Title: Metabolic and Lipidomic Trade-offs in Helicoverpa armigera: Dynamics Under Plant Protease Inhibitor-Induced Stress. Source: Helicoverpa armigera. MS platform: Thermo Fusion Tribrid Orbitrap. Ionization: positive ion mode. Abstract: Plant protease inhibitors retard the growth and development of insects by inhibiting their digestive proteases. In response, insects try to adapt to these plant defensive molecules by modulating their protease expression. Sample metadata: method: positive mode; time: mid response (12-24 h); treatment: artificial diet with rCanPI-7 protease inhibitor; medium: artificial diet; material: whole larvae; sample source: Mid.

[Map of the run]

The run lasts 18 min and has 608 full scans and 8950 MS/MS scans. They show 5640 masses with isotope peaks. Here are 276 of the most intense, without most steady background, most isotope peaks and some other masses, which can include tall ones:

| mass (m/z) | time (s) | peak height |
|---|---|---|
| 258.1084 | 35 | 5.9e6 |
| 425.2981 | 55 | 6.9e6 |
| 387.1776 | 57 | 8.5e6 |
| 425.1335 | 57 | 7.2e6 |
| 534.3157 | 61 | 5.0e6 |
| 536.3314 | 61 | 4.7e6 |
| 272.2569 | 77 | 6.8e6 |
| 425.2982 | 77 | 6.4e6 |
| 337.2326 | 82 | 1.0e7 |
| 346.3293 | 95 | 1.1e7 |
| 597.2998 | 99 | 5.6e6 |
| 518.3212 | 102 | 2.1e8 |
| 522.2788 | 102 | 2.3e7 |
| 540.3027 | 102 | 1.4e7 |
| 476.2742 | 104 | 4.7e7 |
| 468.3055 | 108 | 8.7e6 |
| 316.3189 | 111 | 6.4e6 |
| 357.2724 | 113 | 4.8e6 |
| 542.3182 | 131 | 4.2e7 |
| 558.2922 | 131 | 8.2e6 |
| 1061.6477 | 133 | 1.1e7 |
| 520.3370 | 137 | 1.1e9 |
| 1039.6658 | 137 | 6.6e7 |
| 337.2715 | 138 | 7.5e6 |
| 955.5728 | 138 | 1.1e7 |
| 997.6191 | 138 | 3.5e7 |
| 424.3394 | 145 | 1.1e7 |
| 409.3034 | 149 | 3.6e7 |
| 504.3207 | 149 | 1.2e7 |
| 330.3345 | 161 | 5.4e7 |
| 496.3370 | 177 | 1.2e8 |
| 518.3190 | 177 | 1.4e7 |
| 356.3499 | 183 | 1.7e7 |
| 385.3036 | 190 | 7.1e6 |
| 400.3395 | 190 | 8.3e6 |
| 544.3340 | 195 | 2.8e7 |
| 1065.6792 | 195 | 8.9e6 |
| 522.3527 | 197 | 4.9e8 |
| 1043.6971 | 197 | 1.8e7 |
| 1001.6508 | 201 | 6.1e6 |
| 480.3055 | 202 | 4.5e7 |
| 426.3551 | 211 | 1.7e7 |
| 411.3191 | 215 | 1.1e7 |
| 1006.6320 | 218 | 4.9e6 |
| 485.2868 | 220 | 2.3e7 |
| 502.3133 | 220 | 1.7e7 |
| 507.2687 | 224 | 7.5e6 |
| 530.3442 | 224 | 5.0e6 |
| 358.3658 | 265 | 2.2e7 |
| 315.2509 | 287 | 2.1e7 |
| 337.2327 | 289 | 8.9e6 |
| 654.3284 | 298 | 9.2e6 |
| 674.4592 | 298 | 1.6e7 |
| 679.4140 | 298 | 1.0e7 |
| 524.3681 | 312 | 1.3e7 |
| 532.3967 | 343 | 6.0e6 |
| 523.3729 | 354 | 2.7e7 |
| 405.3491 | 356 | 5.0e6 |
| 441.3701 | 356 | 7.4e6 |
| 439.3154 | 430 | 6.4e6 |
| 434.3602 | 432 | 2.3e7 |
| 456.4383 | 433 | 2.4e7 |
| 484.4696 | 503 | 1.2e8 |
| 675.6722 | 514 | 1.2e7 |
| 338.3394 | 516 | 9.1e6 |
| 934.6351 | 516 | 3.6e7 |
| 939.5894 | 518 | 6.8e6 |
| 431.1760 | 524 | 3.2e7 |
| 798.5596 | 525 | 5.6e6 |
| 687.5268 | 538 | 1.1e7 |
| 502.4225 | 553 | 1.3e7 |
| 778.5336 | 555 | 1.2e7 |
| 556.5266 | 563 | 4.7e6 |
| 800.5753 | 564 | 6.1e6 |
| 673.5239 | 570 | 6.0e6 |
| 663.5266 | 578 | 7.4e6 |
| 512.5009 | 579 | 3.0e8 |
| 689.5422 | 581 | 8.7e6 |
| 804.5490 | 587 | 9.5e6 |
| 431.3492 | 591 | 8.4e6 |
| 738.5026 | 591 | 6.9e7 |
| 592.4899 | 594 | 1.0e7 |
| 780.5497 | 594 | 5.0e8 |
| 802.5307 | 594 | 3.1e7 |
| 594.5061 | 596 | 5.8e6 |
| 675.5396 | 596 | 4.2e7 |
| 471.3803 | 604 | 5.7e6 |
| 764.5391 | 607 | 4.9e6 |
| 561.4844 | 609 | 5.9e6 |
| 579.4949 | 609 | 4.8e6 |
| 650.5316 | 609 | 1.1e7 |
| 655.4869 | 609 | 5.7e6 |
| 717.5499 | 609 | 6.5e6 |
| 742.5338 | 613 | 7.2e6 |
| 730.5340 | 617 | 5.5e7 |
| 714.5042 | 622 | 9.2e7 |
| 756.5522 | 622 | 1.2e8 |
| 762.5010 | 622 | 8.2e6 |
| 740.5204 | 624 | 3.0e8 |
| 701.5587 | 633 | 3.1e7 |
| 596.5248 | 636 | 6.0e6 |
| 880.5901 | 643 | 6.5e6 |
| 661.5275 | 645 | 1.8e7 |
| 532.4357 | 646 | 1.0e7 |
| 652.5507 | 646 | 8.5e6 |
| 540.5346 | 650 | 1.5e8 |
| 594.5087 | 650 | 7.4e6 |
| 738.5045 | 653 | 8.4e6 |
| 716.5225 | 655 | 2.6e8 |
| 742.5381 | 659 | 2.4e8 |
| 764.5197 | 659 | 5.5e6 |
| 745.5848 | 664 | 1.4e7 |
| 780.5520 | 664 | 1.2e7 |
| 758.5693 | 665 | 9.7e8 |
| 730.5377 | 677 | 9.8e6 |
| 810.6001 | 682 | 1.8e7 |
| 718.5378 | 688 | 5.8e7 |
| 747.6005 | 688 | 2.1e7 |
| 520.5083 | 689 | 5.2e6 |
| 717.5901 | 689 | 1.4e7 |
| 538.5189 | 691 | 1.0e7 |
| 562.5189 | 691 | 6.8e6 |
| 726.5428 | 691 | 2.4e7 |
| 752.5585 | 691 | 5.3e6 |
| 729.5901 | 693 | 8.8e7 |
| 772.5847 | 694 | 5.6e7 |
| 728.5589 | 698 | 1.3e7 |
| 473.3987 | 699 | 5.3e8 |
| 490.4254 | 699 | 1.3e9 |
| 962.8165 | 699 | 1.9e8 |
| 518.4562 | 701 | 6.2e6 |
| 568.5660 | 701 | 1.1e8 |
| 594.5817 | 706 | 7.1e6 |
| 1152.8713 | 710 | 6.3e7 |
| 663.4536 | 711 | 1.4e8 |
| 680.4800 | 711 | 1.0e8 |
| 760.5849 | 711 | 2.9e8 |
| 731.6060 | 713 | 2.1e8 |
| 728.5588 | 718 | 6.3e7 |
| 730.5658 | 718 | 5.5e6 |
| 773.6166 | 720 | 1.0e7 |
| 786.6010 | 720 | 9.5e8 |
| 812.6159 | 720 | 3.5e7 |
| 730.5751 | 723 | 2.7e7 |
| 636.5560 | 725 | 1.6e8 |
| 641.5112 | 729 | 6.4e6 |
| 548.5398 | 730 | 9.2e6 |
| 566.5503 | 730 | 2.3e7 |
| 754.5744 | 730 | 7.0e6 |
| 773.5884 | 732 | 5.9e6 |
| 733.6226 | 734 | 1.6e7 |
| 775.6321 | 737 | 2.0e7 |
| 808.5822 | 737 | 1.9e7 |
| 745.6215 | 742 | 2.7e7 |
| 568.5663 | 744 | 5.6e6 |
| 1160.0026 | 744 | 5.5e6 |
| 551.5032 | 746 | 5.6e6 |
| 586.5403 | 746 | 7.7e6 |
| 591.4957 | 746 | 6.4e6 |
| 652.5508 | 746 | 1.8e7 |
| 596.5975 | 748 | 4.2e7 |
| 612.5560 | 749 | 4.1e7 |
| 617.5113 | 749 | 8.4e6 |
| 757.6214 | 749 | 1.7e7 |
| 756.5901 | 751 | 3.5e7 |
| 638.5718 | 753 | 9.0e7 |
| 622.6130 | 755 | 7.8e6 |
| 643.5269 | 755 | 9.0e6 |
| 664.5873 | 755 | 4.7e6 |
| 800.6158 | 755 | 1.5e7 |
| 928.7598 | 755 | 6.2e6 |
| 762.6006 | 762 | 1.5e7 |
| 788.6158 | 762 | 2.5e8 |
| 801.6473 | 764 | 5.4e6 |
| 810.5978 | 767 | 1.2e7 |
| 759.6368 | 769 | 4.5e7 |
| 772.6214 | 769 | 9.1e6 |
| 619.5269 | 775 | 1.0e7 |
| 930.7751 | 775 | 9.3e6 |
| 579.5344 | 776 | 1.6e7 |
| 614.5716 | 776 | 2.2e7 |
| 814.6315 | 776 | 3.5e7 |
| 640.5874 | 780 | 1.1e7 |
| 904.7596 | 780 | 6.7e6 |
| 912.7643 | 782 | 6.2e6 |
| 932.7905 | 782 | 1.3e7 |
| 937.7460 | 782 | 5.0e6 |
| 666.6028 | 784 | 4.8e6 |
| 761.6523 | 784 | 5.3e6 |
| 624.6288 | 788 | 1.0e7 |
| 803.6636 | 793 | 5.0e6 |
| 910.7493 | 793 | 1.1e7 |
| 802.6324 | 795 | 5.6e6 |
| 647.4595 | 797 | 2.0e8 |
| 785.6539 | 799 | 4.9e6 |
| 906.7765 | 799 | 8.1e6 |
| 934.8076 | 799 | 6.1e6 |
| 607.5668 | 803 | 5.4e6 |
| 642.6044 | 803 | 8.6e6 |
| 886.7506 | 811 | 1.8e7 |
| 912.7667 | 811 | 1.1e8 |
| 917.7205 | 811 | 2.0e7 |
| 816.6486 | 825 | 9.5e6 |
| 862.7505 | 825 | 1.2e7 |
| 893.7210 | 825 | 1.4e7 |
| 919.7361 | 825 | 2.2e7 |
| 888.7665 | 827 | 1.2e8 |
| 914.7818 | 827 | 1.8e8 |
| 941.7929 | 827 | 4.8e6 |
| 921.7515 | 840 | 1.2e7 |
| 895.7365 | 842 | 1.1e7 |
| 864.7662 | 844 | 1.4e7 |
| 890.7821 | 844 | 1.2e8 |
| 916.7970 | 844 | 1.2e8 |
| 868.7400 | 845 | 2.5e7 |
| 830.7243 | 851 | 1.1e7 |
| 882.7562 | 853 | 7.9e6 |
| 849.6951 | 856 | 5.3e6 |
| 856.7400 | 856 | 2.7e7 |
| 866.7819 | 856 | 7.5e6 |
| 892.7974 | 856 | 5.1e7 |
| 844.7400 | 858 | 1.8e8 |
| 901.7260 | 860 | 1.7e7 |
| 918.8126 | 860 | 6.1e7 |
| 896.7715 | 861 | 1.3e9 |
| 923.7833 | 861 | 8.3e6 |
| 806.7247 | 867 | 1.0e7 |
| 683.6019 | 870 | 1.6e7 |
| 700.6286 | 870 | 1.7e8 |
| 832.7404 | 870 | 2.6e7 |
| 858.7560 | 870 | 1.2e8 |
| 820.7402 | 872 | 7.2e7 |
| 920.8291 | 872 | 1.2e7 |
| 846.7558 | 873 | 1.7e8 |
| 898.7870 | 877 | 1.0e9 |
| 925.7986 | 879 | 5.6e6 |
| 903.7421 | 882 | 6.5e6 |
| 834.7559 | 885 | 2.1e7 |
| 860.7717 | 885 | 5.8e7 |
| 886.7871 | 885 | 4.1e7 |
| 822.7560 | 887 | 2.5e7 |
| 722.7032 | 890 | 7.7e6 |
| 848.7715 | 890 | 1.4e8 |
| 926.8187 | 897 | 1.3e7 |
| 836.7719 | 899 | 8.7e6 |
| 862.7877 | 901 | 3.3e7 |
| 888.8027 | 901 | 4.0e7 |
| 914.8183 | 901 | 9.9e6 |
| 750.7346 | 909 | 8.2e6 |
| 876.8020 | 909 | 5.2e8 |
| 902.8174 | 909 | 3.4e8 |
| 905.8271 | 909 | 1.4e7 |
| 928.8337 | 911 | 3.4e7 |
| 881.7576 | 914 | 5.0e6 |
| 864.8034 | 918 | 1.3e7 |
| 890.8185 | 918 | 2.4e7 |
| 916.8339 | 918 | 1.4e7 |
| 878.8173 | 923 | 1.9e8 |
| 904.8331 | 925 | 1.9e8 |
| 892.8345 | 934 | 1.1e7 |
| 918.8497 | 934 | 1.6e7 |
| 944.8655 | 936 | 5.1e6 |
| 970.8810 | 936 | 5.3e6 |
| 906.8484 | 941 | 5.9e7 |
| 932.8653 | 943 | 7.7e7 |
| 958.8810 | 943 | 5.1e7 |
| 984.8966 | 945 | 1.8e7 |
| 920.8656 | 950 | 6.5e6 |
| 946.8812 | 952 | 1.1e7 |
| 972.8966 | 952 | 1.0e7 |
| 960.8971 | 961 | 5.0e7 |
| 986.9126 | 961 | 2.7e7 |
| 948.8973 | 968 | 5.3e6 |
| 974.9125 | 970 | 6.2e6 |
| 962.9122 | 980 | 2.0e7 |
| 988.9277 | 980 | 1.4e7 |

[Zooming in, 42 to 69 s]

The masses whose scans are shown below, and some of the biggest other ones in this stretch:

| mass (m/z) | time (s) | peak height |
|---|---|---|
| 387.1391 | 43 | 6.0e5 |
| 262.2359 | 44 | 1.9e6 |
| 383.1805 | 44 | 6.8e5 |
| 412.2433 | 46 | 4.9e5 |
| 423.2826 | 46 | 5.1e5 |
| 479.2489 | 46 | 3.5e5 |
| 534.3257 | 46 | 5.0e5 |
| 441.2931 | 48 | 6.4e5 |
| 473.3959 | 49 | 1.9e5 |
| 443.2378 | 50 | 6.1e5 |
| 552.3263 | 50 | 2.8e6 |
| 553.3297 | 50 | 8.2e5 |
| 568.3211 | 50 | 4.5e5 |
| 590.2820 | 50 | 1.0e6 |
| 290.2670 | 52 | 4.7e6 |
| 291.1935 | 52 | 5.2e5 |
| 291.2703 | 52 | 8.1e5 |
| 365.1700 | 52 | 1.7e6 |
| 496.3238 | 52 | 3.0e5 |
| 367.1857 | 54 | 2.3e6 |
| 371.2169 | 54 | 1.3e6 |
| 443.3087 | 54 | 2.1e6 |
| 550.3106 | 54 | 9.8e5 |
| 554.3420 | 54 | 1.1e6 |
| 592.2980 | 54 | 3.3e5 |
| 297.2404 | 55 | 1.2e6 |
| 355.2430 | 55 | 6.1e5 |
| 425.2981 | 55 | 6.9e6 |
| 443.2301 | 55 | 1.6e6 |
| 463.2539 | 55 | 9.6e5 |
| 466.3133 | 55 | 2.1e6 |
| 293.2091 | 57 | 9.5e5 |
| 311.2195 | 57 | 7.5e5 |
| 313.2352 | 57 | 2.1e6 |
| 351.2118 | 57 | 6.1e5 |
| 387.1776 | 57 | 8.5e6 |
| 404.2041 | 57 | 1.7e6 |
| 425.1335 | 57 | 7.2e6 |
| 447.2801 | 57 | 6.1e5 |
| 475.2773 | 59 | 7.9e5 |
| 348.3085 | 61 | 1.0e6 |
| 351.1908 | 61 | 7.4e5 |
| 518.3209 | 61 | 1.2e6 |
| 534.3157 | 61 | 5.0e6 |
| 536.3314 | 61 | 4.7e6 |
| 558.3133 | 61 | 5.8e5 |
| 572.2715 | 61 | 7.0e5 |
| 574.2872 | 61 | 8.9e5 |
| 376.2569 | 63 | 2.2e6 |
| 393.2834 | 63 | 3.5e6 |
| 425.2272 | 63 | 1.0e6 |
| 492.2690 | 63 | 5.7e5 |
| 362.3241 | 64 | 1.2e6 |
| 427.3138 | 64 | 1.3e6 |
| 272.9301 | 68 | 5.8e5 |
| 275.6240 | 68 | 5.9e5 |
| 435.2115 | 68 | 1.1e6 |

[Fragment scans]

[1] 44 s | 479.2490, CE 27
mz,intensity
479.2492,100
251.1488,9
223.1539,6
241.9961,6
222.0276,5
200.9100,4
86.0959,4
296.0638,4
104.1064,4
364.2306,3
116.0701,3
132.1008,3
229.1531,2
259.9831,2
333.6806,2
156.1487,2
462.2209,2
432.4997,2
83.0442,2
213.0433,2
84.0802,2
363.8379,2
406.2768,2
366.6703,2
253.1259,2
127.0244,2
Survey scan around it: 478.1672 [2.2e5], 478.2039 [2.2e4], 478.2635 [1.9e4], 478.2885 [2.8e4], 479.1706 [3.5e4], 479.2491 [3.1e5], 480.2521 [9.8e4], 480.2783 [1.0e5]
Ion formula probably C23H40KN2O6+. This ion alone may not settle the call. Confidence 0.53.
Peaks: 479.2492 C23H40KN2O6+ (precursor); 462.2209 C23H37KNO6+ loss of NH3; 229.1531 C11H21N2O3+; 132.1008 C6H14NO2+; 116.0701 C5H10NO2+; 104.1064 C5H14NO+; 86.0959 C5H12N+; 84.0802 C5H10N+

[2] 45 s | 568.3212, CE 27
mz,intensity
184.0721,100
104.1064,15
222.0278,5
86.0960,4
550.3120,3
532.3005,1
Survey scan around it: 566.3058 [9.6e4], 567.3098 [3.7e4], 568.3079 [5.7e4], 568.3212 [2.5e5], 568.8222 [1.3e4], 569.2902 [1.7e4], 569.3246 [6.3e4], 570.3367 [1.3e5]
Tentatively the lipid PC 18:1;O2 (C26H50NO10P, [M+H]+). Confidence 0.87.
Peaks: 184.0721 C5H15NO4P+; 104.1064 C5H14NO+

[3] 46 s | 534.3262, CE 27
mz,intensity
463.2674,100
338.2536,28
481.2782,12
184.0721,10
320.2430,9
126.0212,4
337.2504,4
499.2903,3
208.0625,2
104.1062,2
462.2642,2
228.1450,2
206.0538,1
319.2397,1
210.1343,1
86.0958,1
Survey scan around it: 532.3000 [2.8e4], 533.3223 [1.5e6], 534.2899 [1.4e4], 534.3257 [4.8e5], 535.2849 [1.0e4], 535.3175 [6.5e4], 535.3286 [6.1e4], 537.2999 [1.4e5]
Ion formula probably C26H48NO10+. This spectrum alone may not be enough to confirm it. Confidence 0.74.
Peaks: 481.2782 C26H41O8+ loss of 2 H2O + NH3; 463.2674 C26H39O7+; 338.2536 C16H36NO6+; 320.2430 C16H34NO5+

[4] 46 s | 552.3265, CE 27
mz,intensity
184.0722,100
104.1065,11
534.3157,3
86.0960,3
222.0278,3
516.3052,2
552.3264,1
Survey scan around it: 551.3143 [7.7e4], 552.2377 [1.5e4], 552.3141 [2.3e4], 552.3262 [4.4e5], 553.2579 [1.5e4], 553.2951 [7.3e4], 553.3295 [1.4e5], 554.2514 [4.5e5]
Tentatively the lipid LPC 18:2;O2 (C26H50NO9P, [M+H]+). Confidence 0.89.
Peaks: 552.3264 C26H51NO9P+ (precursor); 184.0722 C5H15NO4P+; 104.1065 C5H14NO+

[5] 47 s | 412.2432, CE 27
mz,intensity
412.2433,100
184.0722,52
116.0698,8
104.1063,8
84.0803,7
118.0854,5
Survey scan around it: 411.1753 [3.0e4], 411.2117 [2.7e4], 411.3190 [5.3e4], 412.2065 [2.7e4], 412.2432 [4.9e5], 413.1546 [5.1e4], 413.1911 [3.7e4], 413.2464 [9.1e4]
Ion formula C18H39NO7P+; adduct and structure open. Confidence 0.91. Likely class: Glycerophospholipids. A better scan would help confirm this.
Peaks: 412.2433 C18H39NO7P+ (precursor); 184.0722 C5H15NO4P+; 118.0854 C5H12NO2+; 116.0698 C5H10NO2+; 104.1063 C5H14NO+; 84.0803 C5H10N+

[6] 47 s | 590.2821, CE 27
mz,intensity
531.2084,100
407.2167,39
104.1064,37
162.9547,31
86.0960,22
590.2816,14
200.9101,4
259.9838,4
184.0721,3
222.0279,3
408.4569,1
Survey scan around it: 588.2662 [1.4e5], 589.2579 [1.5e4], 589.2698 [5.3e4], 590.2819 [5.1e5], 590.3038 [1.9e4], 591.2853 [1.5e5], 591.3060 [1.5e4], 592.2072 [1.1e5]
Appears at about the same time as scan 4, and together they fit one molecule, C26H50NO9P, as [M+H]+ there and [M+K]+ here. So this ion is probably C26H50KNO9P+.
Peaks: 590.2816 C26H50KNO9P+ (precursor); 531.2084 C23H41KO9P+ loss of C3H9N; 162.9547 C2H5KO4P+; 104.1064 C5H14NO+; 86.0960 C5H12N+

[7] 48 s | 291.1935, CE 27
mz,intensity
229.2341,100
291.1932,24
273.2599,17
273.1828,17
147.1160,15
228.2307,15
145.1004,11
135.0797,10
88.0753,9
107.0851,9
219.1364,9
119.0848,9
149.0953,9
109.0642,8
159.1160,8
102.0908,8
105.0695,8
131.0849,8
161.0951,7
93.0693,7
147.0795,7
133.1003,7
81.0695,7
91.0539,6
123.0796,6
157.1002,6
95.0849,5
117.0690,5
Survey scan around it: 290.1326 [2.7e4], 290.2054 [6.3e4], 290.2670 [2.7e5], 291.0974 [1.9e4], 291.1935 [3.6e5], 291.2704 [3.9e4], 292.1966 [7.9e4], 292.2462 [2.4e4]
Ion formula probably C18H27O3+. A better scan would help confirm this.

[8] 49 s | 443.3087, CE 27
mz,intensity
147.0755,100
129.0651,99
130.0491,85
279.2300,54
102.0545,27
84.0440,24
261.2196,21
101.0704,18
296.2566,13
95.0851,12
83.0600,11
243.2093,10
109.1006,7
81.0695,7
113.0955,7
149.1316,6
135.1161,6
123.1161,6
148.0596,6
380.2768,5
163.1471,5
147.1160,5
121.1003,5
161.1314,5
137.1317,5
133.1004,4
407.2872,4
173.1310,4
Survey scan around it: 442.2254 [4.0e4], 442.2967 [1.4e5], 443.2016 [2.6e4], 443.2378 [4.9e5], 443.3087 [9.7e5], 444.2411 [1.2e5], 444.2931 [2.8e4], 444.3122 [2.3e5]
C23H43N2O6+; most likely C23H42N2O6 as [M+H]+. No structure assigned. Confidence 0.85. Likely class: Carboxylic acids and derivatives. A better scan would help confirm this.
Peaks: 407.2872 C23H39N2O4+ loss of 2 H2O; 380.2768 C22H38NO4+ loss of CH5NO2; 296.2566 C18H34NO2+; 279.2300 C18H31O2+; 261.2196 C18H29O+; 243.2093 C18H27+; 173.1310 C13H17+; 163.1471 C12H19+; 161.1314 C12H17+; 149.1316 C11H17+; 148.0596 C5H10NO4+; 147.1160 C11H15+; 147.0755 C5H11N2O3+; 137.1317 C10H17+; 135.1161 C10H15+; 133.1004 C10H13+; 130.0491 C5H8NO3+; 129.0651 C5H9N2O2+; 123.1161 C9H15+; 121.1003 C9H13+; 113.0955 C7H13O+; 109.1006 C8H13+; 102.0545 C4H8NO2+; 101.0704 C4H9N2O+; 95.0851 C7H11+; 84.0440 C4H6NO+; 83.0600 C4H7N2+; 81.0695 C6H9+

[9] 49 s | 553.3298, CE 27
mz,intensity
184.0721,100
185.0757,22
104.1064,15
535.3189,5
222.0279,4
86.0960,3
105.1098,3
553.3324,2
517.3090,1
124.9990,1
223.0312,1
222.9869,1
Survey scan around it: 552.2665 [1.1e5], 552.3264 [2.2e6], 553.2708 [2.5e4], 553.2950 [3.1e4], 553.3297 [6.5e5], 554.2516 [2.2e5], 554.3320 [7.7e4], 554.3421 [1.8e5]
Tentatively the lipid LPC 18:2;O2 (C26H50NO9P, [M+H]+). The selected precursor is its M+1 isotope peak. Confidence 0.64.

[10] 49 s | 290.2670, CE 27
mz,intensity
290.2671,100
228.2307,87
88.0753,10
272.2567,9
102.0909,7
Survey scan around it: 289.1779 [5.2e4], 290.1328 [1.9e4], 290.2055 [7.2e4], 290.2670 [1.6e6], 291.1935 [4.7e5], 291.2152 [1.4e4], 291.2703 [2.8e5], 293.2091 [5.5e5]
C16H36NO3+; most likely C16H35NO3 as [M+H]+. No structure assigned. Confidence 0.81.
Chance of each structure for C16H35NO3 [M+H]+: N,N-bis(2-hydroxyethyl)dodecan-1-amine oxide, CCCCCCCCCCCC[N+]([O-])(CCO)CCO, p=0.23; 2-[decyl-[2-(2-hydroxyethoxy)ethyl]amino]ethanol, CCCCCCCCCCN(CCO)CCOCCO, p=0.21; 1-[bis(2-hydroxyethyl)amino]dodecan-2-ol, CCCCCCCCCCC(O)CN(CCO)CCO, p=0.05; other, p=0.51
Peaks: 290.2671 C16H36NO3+ (precursor); 272.2567 C16H34NO2+ loss of H2O; 228.2307 C14H30NO+ loss of C2H6O2; 102.0909 C5H12NO+; 88.0753 C4H10NO+

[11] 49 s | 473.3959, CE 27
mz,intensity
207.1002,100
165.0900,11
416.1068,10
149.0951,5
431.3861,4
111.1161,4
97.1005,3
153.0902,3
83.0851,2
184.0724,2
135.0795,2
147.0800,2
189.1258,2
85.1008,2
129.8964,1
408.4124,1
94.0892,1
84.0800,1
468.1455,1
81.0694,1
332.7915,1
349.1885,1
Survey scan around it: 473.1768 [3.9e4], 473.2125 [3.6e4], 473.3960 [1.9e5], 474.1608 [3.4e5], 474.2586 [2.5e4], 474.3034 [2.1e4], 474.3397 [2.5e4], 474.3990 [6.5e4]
[M+H]+ of C31H52O3; a weak lead is alpha-TOCHOPHERYL ACETATE, CC(=O)Oc1c(C)c(C)c2c(c1C)CCC(C)(CCCC(C)CCCC(C)CCCC(C)C)O2 or something close to it. Confidence 0.69.
Peaks: 207.1002 C12H15O3+; 165.0900 C10H13O2+; 149.0951 C10H13O+

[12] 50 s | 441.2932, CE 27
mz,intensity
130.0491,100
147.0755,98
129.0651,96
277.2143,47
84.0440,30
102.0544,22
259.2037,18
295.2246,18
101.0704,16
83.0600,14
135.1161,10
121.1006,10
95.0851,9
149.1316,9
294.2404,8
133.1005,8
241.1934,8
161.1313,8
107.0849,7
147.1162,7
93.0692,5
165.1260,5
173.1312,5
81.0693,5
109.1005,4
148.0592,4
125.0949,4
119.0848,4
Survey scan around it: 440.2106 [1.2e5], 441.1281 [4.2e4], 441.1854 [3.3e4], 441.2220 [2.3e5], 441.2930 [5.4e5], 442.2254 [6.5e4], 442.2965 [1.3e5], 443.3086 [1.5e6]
C23H41N2O6+; most likely C23H40N2O6 as [M+H]+. No structure assigned. A better scan would help confirm this. Confidence 0.82.
Peaks: 294.2404 C18H32NO2+; 277.2143 C18H29O2+; 259.2037 C18H27O+; 241.1934 C18H25+; 173.1312 C13H17+; 165.1260 C11H17O+; 161.1313 C12H17+; 149.1316 C11H17+; 148.0592 C5H10NO4+; 147.1162 C11H15+; 147.0755 C5H11N2O3+; 135.1161 C10H15+; 133.1005 C10H13+; 130.0491 C5H8NO3+; 129.0651 C5H9N2O2+; 125.0949 C8H13O+; 121.1006 C9H13+; 109.1005 C8H13+; 107.0849 C8H11+; 102.0544 C4H8NO2+; 101.0704 C4H9N2O+; 95.0851 C7H11+; 93.0692 C7H9+; 84.0440 C4H6NO+; 83.0600 C4H7N2+; 81.0693 C6H9+

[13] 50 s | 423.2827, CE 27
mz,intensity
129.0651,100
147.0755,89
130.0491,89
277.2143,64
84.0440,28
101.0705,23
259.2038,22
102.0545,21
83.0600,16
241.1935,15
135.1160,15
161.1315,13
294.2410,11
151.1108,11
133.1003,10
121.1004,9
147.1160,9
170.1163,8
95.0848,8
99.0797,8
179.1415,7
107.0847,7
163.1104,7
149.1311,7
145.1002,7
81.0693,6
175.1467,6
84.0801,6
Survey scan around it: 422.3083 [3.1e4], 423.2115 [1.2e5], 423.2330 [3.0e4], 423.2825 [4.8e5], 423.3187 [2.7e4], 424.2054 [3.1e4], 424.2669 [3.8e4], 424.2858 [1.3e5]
Comes out with scan 12, and together they fit one molecule, C23H40N2O6, as [M+H]+ there and [M+H-H2O]+ here. That would make the ion C23H39N2O5+.
Peaks: 294.2410 C18H32NO2+; 277.2143 C18H29O2+; 259.2038 C18H27O+; 241.1935 C18H25+; 179.1415 C12H19O+; 175.1467 C13H19+; 170.1163 C9H16NO2+; 163.1104 C11H15O+; 161.1315 C12H17+; 151.1108 C10H15O+; 149.1311 C11H17+; 147.1160 C11H15+; 147.0755 C5H11N2O3+; 145.1002 C11H13+; 135.1160 C10H15+; 133.1003 C10H13+; 130.0491 C5H8NO3+; 129.0651 C5H9N2O2+; 121.1004 C9H13+; 107.0847 C8H11+; 102.0545 C4H8NO2+; 101.0705 C4H9N2O+; 99.0797 C6H11O+; 95.0848 C7H11+; 84.0801 C5H10N+; 84.0440 C4H6NO+; 83.0600 C4H7N2+; 81.0693 C6H9+

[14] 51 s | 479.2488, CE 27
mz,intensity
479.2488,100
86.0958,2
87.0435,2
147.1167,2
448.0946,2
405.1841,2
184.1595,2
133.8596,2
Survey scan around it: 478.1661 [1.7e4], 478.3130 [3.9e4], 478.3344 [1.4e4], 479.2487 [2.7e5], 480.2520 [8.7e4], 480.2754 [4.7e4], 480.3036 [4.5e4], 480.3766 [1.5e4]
Elutes with scan 12, and the two masses fit one molecule, C23H40N2O6, as [M+H]+ there and [M+K]+ here. That would make the ion C23H40KN2O6+.

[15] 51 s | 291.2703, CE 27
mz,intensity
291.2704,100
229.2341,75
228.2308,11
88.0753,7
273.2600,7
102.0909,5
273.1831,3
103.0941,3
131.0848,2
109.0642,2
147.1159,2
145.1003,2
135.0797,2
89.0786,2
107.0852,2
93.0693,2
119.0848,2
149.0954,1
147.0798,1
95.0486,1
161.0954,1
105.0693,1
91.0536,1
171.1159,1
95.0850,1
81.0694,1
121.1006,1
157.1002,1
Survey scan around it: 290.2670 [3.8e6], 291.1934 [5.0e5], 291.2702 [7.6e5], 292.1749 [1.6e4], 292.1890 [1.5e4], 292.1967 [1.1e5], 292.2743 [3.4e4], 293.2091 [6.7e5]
Ion formula probably C16H36NO3+. The selected precursor is its M+1 isotope peak.

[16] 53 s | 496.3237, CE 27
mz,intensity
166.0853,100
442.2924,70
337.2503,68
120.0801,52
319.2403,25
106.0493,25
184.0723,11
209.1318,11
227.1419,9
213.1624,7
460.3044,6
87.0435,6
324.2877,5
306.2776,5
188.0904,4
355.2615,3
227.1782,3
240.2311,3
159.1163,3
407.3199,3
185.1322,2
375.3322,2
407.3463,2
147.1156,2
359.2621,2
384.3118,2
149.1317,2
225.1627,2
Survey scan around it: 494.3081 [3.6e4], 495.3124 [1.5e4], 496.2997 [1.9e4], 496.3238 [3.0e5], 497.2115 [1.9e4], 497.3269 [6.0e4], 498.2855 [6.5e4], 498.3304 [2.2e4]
Ion formula probably C27H46NO7+. Confidence 0.79.
Peaks: 460.3044 C27H42NO5+ loss of 2 H2O; 442.2924 C27H40NO4+ loss of 3 H2O; 337.2503 C24H33O+; 324.2877 C20H38NO2+; 319.2403 C24H31+; 306.2776 C20H36NO+; 227.1419 C16H19O+; 213.1624 C16H21+; 209.1318 C16H17+; 166.0853 C9H12NO2+; 120.0801 C8H10N+; 106.0493 C3H8NO3+; 87.0435 C4H7O2+

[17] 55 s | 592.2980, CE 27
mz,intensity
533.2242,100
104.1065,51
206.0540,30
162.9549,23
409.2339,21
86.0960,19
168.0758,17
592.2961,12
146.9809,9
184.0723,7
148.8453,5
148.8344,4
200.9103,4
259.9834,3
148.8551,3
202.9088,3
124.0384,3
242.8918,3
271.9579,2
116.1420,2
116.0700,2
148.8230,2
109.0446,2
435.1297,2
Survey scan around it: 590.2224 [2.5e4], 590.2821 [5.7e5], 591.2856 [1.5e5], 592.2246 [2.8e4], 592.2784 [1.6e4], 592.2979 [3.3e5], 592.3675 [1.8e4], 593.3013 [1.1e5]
Tentatively the lipid PC 18:0;O (C26H52NO9P, [M+K]+). This ion alone may not settle the call. Confidence 0.63.
Peaks: 592.2961 C26H52KNO9P+ (precursor); 533.2242 C23H43KO9P+ loss of C3H9N; 162.9549 C2H5KO4P+; 104.1065 C5H14NO+; 86.0960 C5H12N+

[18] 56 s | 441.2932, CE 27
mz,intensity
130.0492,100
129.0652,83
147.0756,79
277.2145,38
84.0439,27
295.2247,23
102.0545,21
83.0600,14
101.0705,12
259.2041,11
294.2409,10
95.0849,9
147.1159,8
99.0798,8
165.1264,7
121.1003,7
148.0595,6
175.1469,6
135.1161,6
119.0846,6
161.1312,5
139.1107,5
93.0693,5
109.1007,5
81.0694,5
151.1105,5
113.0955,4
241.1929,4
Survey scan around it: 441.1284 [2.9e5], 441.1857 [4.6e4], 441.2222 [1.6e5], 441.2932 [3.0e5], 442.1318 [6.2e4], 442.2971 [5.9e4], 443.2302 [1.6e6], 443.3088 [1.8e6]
C23H41N2O6+; most likely C23H40N2O6 as [M+H]+. No structure assigned. A better scan would help confirm this. Confidence 0.84. The spectrum may be mixed.
Peaks: 294.2409 C18H32NO2+; 277.2145 C18H29O2+; 259.2041 C18H27O+; 241.1929 C18H25+; 175.1469 C13H19+; 165.1264 C11H17O+; 161.1312 C12H17+; 151.1105 C10H15O+; 148.0595 C5H10NO4+; 147.1159 C11H15+; 147.0756 C5H11N2O3+; 139.1107 C9H15O+; 135.1161 C10H15+; 130.0492 C5H8NO3+; 129.0652 C5H9N2O2+; 121.1003 C9H13+; 119.0846 C9H11+; 113.0955 C7H13O+; 109.1007 C8H13+; 102.0545 C4H8NO2+; 101.0705 C4H9N2O+; 99.0798 C6H11O+; 95.0849 C7H11+; 93.0693 C7H9+; 84.0439 C4H6NO+; 83.0600 C4H7N2+; 81.0694 C6H9+

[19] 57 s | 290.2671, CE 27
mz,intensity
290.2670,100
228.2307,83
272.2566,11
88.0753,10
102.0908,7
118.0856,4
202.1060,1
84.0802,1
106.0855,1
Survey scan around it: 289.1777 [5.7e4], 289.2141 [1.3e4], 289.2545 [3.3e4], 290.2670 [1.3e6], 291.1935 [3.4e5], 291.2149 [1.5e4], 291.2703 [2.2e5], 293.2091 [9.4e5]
C16H36NO3+; most likely C16H35NO3 as [M+H]+. No structure assigned. Confidence 0.81.
Chance of each structure for C16H35NO3 [M+H]+: N,N-bis(2-hydroxyethyl)dodecan-1-amine oxide, CCCCCCCCCCCC[N+]([O-])(CCO)CCO, p=0.23; 2-[decyl-[2-(2-hydroxyethoxy)ethyl]amino]ethanol, CCCCCCCCCCN(CCO)CCOCCO, p=0.21; 1-[bis(2-hydroxyethyl)amino]dodecan-2-ol, CCCCCCCCCCC(O)CN(CCO)CCO, p=0.05; other, p=0.51
Peaks: 290.2670 C16H36NO3+ (precursor); 272.2566 C16H34NO2+ loss of H2O; 228.2307 C14H30NO+ loss of C2H6O2; 118.0856 C5H12NO2+; 102.0908 C5H12NO+; 88.0753 C4H10NO+

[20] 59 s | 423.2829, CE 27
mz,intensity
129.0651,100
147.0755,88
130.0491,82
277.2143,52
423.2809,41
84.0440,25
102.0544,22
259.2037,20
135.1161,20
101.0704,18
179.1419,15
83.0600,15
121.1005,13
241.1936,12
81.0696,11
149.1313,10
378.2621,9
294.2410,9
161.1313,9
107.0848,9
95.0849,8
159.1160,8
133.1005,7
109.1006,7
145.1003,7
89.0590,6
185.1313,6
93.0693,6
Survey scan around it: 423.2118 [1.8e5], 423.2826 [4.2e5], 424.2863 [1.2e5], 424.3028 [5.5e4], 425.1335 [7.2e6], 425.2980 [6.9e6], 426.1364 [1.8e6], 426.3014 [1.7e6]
Appears at about the same time as scan 12, and together they fit one molecule, C23H40N2O6, as [M+H]+ there and [M+H-H2O]+ here. Without that clue: C21H40N2NaO5+; most likely C21H40N2O5 as [M+Na]+. No structure assigned. This ion alone may not settle the call. Confidence 0.71.
Peaks: 423.2809 C21H40N2NaO5+ (precursor); 378.2621 C20H37NNaO4+ loss of CH3NO; 179.1419 C12H19O+; 161.1313 C12H17+; 159.1160 C12H15+; 149.1313 C11H17+; 145.1003 C11H13+; 135.1161 C10H15+; 133.1005 C10H13+; 130.0491 C5H8NO3+; 121.1005 C9H13+; 109.1006 C8H13+; 107.0848 C8H11+; 102.0544 C4H8NO2+; 101.0704 C4H9N2O+; 95.0849 C7H11+; 93.0693 C7H9+; 84.0440 C4H6NO+; 83.0600 C4H7N2+; 81.0696 C6H9+

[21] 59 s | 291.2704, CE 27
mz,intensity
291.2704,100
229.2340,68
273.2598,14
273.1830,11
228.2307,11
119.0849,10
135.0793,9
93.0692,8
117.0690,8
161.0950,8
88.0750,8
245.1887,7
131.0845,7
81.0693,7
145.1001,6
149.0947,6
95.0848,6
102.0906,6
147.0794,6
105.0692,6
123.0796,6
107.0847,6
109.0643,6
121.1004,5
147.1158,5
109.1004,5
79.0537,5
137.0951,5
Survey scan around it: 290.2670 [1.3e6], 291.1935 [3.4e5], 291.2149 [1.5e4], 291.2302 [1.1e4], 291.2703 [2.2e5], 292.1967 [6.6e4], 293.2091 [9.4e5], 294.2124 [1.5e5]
Ion formula probably C16H36NO3+. The selected precursor is its M+1 isotope peak. The spectrum may be mixed.

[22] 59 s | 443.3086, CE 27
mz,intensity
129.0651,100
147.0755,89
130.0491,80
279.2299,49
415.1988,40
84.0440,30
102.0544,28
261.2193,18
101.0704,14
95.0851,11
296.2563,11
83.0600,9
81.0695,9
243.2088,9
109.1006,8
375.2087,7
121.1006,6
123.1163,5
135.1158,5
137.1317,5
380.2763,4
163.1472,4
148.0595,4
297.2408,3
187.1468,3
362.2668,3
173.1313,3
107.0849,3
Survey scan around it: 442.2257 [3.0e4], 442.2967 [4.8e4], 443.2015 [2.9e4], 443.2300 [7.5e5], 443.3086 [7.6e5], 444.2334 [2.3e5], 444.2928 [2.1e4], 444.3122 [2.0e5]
Ion formula probably C23H43N2O6+. This ion alone may not settle the call. Confidence 0.83. The spectrum may be mixed.
Peaks: 380.2763 C22H38NO4+ loss of CH5NO2; 296.2563 C18H34NO2+; 279.2299 C18H31O2+; 261.2193 C18H29O+; 243.2088 C18H27+; 163.1472 C12H19+; 147.0755 C5H11N2O3+; 137.1317 C10H17+; 135.1158 C10H15+; 130.0491 C5H8NO3+; 129.0651 C5H9N2O2+; 123.1163 C9H15+; 121.1006 C9H13+; 109.1006 C8H13+; 102.0544 C4H8NO2+; 101.0704 C4H9N2O+; 95.0851 C7H11+; 84.0440 C4H6NO+; 83.0600 C4H7N2+; 81.0695 C6H9+

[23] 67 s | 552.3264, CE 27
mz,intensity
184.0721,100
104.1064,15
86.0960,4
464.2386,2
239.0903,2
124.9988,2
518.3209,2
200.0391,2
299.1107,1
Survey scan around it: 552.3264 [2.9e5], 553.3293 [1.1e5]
Tentatively the lipid LPC 18:2;O2 (C26H50NO9P, [M+H]+). Confidence 0.90.
Peaks: 184.0721 C5H15NO4P+; 104.1064 C5H14NO+

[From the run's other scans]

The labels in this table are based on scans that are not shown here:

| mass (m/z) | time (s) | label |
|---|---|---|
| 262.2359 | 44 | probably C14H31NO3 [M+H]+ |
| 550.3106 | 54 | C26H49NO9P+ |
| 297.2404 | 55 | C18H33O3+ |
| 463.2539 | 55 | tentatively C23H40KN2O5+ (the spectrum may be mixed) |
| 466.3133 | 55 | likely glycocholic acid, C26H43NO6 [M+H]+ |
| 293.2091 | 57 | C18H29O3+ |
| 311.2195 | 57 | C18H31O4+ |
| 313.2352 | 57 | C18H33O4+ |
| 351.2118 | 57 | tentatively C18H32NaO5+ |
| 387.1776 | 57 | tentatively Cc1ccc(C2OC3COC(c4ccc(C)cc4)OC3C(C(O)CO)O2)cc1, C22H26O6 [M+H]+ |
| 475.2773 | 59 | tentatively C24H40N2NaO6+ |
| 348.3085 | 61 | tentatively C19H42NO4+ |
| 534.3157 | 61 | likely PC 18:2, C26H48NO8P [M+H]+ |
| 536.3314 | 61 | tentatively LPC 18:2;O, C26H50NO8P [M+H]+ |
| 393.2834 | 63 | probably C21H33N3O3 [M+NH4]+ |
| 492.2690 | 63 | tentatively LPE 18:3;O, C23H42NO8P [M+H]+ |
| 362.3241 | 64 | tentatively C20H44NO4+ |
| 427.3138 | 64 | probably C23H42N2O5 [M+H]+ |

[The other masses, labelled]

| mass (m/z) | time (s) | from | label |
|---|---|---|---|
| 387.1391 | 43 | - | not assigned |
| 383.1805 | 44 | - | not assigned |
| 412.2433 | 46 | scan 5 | probably C18H39NO7P+ |
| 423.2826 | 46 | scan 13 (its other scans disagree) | probably C23H38N2O5 [M+H]+ |
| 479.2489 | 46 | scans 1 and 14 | tentatively C23H40KN2O6+ |
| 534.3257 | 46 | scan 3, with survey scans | probably an isotope peak of 533.3223, and not the ion that its scan alone suggests |
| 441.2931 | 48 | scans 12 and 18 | probably C23H40N2O6 [M+H]+ |
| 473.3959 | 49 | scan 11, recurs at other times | tentatively alpha-TOCHOPHERYL ACETATE or an isomer, C31H52O3 [M+H]+ (perhaps background, or a peak's tail) |
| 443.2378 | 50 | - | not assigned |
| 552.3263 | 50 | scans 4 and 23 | tentatively LPC 18:2;O2, C26H50NO9P [M+H]+ |
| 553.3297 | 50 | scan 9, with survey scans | probably an isotope peak of 552.3263 |
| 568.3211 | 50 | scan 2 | tentatively PC 18:1;O2, C26H50NO10P [M+H]+ |
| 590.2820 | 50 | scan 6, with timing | probably [M+K]+ of the molecule that gives 552.3263 (tentatively LPC 18:2;O2) |
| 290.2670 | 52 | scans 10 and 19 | probably C16H35NO3 [M+H]+ |
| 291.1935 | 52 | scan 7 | tentatively C18H27O3+ |
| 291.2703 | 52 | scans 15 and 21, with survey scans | probably an isotope peak of 290.2670 |
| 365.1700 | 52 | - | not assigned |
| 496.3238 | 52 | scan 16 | tentatively C27H46NO7+ |
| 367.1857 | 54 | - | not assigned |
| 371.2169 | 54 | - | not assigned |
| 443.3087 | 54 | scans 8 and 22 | probably C23H42N2O6 [M+H]+ |
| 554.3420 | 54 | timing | probably [M+H]+ of the molecule that gives 592.2980 (tentatively PC 18:0;O) |
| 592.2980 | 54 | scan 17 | tentatively PC 18:0;O, C26H52NO9P [M+K]+ |
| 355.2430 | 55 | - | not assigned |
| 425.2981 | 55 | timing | probably [M+H-H2O]+ of the molecule that gives 443.3087 (C23H42N2O6) |
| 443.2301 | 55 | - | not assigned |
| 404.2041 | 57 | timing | probably [M+NH4]+ of the molecule that gives 387.1776 (C22H26O6) |
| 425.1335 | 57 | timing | probably [M+K]+ of the molecule that gives 387.1776 (C22H26O6) |
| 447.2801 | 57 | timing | probably [M+Na]+ of the molecule that gives 463.2539 (tentatively C23H40N2O5) |
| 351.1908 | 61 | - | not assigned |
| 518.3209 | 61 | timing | probably [M+H-H2O]+ of the molecule that gives 536.3314 (tentatively LPC 18:2;O) |
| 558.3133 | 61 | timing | probably [M+Na]+ of the molecule that gives 536.3314 (tentatively LPC 18:2;O) |
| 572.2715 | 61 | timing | probably [M+K]+ of the molecule that gives 534.3157 (likely PC 18:2) |
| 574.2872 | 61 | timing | probably [M+K]+ of the molecule that gives 536.3314 (tentatively LPC 18:2;O) |
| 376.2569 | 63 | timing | probably [M+H]+ of the molecule that gives 393.2834 (C21H33N3O3) |
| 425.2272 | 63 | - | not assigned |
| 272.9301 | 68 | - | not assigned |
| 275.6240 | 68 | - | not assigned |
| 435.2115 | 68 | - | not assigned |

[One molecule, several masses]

- At 50 s, 2 masses probably come from one molecule, tentatively LPC 18:2;O2 (C26H50NO9P): 552.3263 [M+H]+ and 590.2820 [M+K]+.
- At 54 s, 2 masses probably come from one molecule, tentatively PC 18:0;O (C26H52NO9P): 592.2980 [M+K]+ and 554.3420 [M+H]+.
- At 54 s, 2 masses probably come from one molecule, C23H42N2O6: 443.3087 [M+H]+ and 425.2981 [M+H-H2O]+.
- At 55 s, 2 masses probably come from one molecule, C23H40N2O5: 463.2539 [M+K]+ and 447.2801 [M+Na]+.
- At 57 s, 3 masses probably come from one molecule, tentatively Cc1ccc(C2OC3COC(c4ccc(C)cc4)OC3C(C(O)CO)O2)cc1 (C22H26O6): 387.1776 [M+H]+, 404.2041 [M+NH4]+ and 425.1335 [M+K]+.
- At 61 s, 2 masses probably come from one molecule, likely PC 18:2 (C26H48NO8P): 534.3157 [M+H]+ and 572.2715 [M+K]+.
- At 61 s, 4 masses probably come from one molecule, tentatively LPC 18:2;O (C26H50NO8P): 536.3314 [M+H]+, 558.3133 [M+Na]+, 574.2872 [M+K]+ and 518.3209 [M+H-H2O]+.
- At 63 s, 2 masses probably come from one molecule, C21H33N3O3: 393.2834 [M+NH4]+ and 376.2569 [M+H]+.